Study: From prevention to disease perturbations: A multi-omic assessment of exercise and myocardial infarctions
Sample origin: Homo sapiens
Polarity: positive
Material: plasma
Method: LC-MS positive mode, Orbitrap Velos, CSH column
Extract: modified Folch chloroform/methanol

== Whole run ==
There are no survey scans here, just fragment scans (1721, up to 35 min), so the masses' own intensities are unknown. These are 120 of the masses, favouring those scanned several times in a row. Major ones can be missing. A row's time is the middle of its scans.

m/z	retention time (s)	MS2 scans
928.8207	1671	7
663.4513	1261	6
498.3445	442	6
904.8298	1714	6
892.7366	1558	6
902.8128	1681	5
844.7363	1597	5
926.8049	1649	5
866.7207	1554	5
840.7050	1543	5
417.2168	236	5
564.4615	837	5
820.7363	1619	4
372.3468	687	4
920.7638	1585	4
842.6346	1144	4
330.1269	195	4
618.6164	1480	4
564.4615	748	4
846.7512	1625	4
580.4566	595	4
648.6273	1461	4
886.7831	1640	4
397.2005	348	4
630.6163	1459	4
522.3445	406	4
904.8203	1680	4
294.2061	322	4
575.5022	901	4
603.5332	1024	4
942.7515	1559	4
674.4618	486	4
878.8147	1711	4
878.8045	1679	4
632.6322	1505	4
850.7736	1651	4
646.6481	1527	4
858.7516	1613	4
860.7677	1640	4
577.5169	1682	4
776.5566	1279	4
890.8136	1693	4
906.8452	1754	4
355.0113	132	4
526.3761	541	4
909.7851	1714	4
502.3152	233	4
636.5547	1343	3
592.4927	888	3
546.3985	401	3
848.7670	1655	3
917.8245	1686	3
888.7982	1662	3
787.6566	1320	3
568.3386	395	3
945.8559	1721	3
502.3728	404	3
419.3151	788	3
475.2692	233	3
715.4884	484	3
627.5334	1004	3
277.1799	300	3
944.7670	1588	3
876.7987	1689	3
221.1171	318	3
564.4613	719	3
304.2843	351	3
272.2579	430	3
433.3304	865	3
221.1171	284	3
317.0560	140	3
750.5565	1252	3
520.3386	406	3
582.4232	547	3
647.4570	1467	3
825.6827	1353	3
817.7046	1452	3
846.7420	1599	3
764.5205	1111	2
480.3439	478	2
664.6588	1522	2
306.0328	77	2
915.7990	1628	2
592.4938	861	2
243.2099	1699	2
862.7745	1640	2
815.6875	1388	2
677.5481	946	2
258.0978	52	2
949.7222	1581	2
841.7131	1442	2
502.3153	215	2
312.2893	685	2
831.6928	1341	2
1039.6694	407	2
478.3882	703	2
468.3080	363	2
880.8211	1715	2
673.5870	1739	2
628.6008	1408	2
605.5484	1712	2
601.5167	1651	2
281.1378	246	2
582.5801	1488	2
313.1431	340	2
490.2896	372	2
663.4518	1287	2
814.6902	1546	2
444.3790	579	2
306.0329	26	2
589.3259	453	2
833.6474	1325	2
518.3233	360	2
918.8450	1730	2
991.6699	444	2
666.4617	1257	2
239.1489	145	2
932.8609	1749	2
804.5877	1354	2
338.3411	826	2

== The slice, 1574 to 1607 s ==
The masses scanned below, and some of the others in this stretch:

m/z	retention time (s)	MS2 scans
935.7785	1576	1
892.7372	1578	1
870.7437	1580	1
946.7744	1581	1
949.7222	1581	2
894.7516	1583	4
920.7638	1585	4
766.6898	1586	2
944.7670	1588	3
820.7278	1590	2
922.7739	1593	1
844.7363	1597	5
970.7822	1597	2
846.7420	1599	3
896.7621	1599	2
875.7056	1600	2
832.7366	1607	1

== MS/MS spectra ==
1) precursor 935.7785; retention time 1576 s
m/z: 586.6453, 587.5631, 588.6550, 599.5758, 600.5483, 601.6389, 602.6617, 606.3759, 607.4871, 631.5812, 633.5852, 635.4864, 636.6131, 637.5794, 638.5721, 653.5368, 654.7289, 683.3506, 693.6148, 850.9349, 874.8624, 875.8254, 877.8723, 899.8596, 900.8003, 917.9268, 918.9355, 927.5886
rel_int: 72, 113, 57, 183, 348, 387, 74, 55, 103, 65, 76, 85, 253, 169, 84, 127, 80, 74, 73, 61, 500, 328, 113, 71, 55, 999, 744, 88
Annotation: Best ion formula, uncertain: C59H103N2O6+. This ion alone may not settle the call.

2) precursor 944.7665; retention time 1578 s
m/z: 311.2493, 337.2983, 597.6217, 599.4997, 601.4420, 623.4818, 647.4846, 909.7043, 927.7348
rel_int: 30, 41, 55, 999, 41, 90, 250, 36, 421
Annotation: Ion formula C61H102NO6+; adduct and structure open. A better scan would help confirm this.

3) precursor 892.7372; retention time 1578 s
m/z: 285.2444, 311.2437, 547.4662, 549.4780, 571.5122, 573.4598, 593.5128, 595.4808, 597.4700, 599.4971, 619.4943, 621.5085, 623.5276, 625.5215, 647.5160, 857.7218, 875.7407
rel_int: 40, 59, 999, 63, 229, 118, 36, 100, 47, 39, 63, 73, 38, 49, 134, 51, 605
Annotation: Ion formula C57H98NO6+; adduct and structure open.

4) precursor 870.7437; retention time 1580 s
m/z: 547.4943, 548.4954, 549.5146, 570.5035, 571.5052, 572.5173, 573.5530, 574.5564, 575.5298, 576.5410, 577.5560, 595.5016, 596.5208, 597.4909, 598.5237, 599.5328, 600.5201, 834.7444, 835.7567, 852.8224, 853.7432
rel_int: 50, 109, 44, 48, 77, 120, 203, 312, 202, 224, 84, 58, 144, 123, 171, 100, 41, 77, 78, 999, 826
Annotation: Ion formula C55H98NO6+; adduct and structure open. What was isolated is the M+2 isotope of that ion.

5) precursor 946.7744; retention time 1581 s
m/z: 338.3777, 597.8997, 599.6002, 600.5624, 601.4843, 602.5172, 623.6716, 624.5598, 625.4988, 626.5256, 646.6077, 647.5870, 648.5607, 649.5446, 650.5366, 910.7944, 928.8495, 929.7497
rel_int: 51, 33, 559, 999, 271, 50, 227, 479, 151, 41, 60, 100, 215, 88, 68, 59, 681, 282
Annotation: Best ion formula, uncertain: C61H102NO6+. What was isolated is the M+2 isotope of that ion.

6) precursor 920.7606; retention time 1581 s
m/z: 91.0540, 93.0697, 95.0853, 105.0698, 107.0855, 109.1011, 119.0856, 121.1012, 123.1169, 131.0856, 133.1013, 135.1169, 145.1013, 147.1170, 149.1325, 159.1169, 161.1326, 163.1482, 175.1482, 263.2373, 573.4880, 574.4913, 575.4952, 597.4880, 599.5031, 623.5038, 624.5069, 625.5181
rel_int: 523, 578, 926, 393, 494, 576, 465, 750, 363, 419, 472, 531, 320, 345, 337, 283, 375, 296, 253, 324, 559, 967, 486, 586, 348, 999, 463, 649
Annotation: Best ion formula, uncertain: C59H100NO6+.

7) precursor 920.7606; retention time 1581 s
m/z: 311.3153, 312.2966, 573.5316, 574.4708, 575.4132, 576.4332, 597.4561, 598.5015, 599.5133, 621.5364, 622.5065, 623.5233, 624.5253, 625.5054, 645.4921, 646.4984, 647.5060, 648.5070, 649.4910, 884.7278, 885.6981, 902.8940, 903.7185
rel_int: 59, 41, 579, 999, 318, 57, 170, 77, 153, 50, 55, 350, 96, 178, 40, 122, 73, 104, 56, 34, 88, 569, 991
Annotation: Best ion formula, uncertain: C59H100NO6+. What was isolated is the M+2 isotope of that ion.

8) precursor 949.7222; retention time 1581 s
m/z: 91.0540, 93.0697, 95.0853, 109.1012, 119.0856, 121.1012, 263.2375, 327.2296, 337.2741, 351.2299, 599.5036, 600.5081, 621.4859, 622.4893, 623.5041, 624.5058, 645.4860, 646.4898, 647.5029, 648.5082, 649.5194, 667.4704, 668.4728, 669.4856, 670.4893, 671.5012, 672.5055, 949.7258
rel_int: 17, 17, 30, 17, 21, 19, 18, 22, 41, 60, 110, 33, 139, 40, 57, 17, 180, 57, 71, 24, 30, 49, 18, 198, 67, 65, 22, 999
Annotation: Best ion formula, uncertain: C61H98NaO6+.
Fragment ions:
91.0540 C7H7+
93.0697 C7H9+
95.0853 C7H11+
109.1012 C8H13+
119.0856 C9H11+
121.1012 C9H13+
263.2375 C18H31O+
327.2296 C20H32NaO2+
337.2741 C21H37O3+
351.2299 C22H32NaO2+
599.5036 C39H67O4+
623.5041 C41H67O4+
949.7258 C61H98NaO6+ (precursor)

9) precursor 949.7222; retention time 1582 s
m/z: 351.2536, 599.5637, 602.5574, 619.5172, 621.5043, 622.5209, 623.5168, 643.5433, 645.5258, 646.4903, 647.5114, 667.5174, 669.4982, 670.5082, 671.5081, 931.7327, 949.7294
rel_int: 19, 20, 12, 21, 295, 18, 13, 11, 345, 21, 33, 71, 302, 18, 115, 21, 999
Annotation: Best ion formula, uncertain: C61H98NaO6+.
Fragment ions:
351.2536 C21H35O4+
645.5258 C44H69O3+
949.7294 C61H98NaO6+ (precursor)

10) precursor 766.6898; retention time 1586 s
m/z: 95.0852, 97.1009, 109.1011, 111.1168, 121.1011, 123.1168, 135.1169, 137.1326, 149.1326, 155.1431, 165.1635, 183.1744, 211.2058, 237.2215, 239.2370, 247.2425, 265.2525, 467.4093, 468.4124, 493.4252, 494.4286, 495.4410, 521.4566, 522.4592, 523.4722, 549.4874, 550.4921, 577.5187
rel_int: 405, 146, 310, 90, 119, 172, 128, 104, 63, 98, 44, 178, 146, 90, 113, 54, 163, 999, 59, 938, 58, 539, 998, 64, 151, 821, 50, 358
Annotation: Lipid: TG 44:1 (C47H88O6, [M+NH4]+).
Fragment ions:
95.0852 C7H11+
97.1009 C7H13+
109.1011 C8H13+
111.1168 C8H15+
121.1011 C9H13+
123.1168 C9H15+
135.1169 C10H15+
137.1326 C10H17+
149.1326 C11H17+
155.1431 C10H19O+
165.1635 C12H21+
183.1744 C12H23O+
211.2058 C14H27O+
237.2215 C16H29O+
239.2370 C16H31O+
247.2425 C18H31+
265.2525 C18H33O+
467.4093 C29H55O4+
493.4252 C31H57O4+
495.4410 C31H59O4+
521.4566 C33H61O4+
523.4722 C33H63O4+
549.4874 C35H65O4+
577.5187 C37H69O4+

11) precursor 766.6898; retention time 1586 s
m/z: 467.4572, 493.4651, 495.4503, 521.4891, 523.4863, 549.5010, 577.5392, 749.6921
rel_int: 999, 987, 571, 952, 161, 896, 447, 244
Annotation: Ion formula C47H92NO6+; adduct and structure open. A better scan would help confirm this.

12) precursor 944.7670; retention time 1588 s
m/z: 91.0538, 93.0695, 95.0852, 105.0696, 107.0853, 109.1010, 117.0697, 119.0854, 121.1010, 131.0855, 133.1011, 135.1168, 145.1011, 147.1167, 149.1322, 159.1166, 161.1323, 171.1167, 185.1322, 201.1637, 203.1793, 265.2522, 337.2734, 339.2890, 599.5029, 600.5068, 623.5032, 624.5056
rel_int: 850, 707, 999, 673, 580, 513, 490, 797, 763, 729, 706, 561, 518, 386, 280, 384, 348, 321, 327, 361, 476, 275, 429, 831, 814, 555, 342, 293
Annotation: Lipid: TG 58:10 (C61H98O6, [M+NH4]+).
Fragment ions:
91.0538 C7H7+
93.0695 C7H9+
95.0852 C7H11+
105.0696 C8H9+
107.0853 C8H11+
109.1010 C8H13+
117.0697 C9H9+
119.0854 C9H11+
121.1010 C9H13+
131.0855 C10H11+
133.1011 C10H13+
135.1168 C10H15+
145.1011 C11H13+
147.1167 C11H15+
149.1322 C11H17+
159.1166 C12H15+
161.1323 C12H17+
171.1167 C13H15+
185.1322 C14H17+
201.1637 C15H21+
203.1793 C15H23+
265.2522 C18H33O+
337.2734 C21H37O3+
339.2890 C21H39O3+
599.5029 C39H67O4+
623.5032 C41H67O4+

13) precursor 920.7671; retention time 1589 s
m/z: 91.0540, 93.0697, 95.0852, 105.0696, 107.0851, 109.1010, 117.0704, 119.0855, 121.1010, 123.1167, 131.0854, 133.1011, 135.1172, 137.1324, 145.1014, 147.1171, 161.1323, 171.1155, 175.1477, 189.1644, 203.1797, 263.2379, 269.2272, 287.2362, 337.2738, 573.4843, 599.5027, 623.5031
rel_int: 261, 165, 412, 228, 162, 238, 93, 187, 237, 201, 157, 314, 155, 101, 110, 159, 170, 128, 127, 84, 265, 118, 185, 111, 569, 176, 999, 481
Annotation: [M+NH4]+ of TG 56:8, C59H98O6 (rule-based lipid annotation).
Fragment ions:
91.0540 C7H7+
93.0697 C7H9+
95.0852 C7H11+
105.0696 C8H9+
107.0851 C8H11+
109.1010 C8H13+
117.0704 C9H9+
119.0855 C9H11+
121.1010 C9H13+
123.1167 C9H15+
131.0854 C10H11+
133.1011 C10H13+
135.1172 C10H15+
137.1324 C10H17+
145.1014 C11H13+
147.1171 C11H15+
161.1323 C12H17+
175.1477 C13H19+
189.1644 C14H21+
203.1797 C15H23+
263.2379 C18H31O+
269.2272 C20H29+
287.2362 C20H31O+
337.2738 C21H37O3+
599.5027 C39H67O4+
623.5031 C41H67O4+

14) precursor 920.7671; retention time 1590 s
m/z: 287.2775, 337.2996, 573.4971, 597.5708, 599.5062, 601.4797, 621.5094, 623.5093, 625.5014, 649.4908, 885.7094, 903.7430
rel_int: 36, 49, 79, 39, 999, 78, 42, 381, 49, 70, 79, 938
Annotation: Ion formula C59H102NO6+; adduct and structure open.
Fragment ions:
599.5062 C42H65NO+•
601.4797 C38H65O5+
621.5094 C38H69O6+
623.5093 C37H69NO6+•
903.7430 C59H99O6+ (loss of NH3)

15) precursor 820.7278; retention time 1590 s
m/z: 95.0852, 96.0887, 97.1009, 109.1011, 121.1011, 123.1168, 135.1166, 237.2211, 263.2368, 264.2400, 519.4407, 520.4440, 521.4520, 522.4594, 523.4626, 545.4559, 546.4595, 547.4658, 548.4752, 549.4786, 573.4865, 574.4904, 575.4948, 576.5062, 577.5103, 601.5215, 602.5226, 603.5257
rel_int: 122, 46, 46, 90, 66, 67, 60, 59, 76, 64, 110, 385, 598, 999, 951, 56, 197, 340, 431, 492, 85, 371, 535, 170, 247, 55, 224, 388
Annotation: Best ion formula, uncertain: C51H96NO6+. What was isolated is the M+2 isotope of that ion.

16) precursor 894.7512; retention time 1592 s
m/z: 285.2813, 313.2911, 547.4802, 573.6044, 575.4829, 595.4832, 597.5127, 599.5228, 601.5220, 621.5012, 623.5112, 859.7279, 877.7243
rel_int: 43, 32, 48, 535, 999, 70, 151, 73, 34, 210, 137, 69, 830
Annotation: Best ion formula, uncertain: C57H100NO6+.
Fragment ions:
575.4829 C40H63O2+
597.5127 C39H67NO3+•
599.5228 C36H71O6+
623.5112 C37H69NO6+•
877.7243 C57H97O6+ (loss of NH3)

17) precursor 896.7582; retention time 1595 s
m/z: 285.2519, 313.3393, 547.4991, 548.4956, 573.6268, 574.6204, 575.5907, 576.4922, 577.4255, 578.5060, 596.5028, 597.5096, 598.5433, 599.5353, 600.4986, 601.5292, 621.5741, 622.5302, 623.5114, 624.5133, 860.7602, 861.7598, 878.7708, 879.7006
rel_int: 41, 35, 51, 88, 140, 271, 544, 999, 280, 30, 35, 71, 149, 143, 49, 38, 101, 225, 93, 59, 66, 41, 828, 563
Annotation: Best ion formula, uncertain: C57H100NO6+. What was isolated is the M+2 isotope of that ion.

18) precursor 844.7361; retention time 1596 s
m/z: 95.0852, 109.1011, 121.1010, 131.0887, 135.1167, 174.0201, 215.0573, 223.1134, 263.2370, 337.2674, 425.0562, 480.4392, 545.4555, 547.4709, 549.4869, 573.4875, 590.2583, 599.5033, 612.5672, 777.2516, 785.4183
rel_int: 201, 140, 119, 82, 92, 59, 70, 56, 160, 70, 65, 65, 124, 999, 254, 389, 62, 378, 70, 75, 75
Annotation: Level 3: TG 50:4 | C53H94O6 | [M+NH4]+.
Fragment ions:
95.0852 C7H11+
109.1011 C8H13+
121.1010 C9H13+
135.1167 C10H15+
263.2370 C18H31O+
480.4392 C30H58NO3+
545.4555 C35H61O4+
547.4709 C35H63O4+
549.4869 C35H65O4+
573.4875 C37H65O4+
599.5033 C39H67O4+

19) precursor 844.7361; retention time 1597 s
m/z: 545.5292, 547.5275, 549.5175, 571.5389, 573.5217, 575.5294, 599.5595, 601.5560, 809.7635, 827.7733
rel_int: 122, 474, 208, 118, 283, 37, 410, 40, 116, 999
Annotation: Best ion formula, uncertain: C53H98NO6+. Much of the strong signal is not assigned to this ion.

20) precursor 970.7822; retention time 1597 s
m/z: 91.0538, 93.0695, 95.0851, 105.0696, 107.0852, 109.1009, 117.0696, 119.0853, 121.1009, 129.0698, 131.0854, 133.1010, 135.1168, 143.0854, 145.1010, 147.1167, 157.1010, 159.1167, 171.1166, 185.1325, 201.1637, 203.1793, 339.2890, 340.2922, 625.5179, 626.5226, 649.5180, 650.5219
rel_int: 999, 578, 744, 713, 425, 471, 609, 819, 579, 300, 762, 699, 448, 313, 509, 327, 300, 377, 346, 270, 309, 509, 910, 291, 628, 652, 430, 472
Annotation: C63H104NO6+; most likely C63H100O6 as [M+NH4]+. No structure assigned. Likely class: Glycerolipids.
Fragment ions:
91.0538 C7H7+
93.0695 C7H9+
95.0851 C7H11+
105.0696 C8H9+
107.0852 C8H11+
109.1009 C8H13+
117.0696 C9H9+
119.0853 C9H11+
121.1009 C9H13+
129.0698 C10H9+
131.0854 C10H11+
133.1010 C10H13+
135.1168 C10H15+
143.0854 C11H11+
145.1010 C11H13+
147.1167 C11H15+
157.1010 C12H13+
159.1167 C12H15+
171.1166 C13H15+
185.1325 C14H17+
201.1637 C15H21+
203.1793 C15H23+
339.2890 C21H39O3+
625.5179 C41H69O4+
649.5180 C43H69O4+

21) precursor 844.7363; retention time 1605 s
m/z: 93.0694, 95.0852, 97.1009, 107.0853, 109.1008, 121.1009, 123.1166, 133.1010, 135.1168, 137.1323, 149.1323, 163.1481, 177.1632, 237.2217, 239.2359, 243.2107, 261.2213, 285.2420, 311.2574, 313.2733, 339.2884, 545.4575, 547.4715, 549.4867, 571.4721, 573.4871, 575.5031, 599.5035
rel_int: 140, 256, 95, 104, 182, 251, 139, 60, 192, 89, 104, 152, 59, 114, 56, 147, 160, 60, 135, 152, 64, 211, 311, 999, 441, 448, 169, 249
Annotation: Level 3: TG 50:4 | C53H94O6 | [M+NH4]+.
Fragment ions:
93.0694 C7H9+
95.0852 C7H11+
97.1009 C7H13+
107.0853 C8H11+
109.1008 C8H13+
121.1009 C9H13+
123.1166 C9H15+
133.1010 C10H13+
135.1168 C10H15+
137.1323 C10H17+
149.1323 C11H17+
163.1481 C12H19+
177.1632 C13H21+
237.2217 C16H29O+
239.2359 C16H31O+
243.2107 C18H27+
261.2213 C18H29O+
285.2420 C17H33O3+
311.2574 C19H35O3+
313.2733 C19H37O3+
339.2884 C21H39O3+
545.4575 C35H61O4+
547.4715 C35H63O4+
549.4867 C35H65O4+
571.4721 C37H63O4+
573.4871 C37H65O4+
575.5031 C37H67O4+
599.5035 C39H67O4+

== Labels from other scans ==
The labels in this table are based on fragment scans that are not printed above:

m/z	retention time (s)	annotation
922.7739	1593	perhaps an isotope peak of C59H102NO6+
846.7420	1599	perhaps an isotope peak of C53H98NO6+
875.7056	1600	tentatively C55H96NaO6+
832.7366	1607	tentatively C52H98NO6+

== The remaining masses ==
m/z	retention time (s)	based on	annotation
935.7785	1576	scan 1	tentatively C59H103N2O6+
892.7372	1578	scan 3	probably C57H98NO6+
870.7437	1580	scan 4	perhaps an isotope peak of C55H98NO6+
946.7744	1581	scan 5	perhaps an isotope peak of C61H102NO6+
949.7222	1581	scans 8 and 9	tentatively C61H98NaO6+
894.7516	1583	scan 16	tentatively C57H100NO6+
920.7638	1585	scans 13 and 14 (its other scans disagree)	TG 56:8, C59H98O6 [M+NH4]+
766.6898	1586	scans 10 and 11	TG 44:1, C47H88O6 [M+NH4]+
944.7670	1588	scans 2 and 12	TG 58:10, C61H98O6 [M+NH4]+
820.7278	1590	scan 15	perhaps an isotope peak of C51H96NO6+
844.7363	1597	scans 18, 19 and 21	TG 50:4, C53H94O6 [M+NH4]+
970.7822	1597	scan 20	probably C63H100O6 [M+NH4]+
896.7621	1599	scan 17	perhaps an isotope peak of C57H100NO6+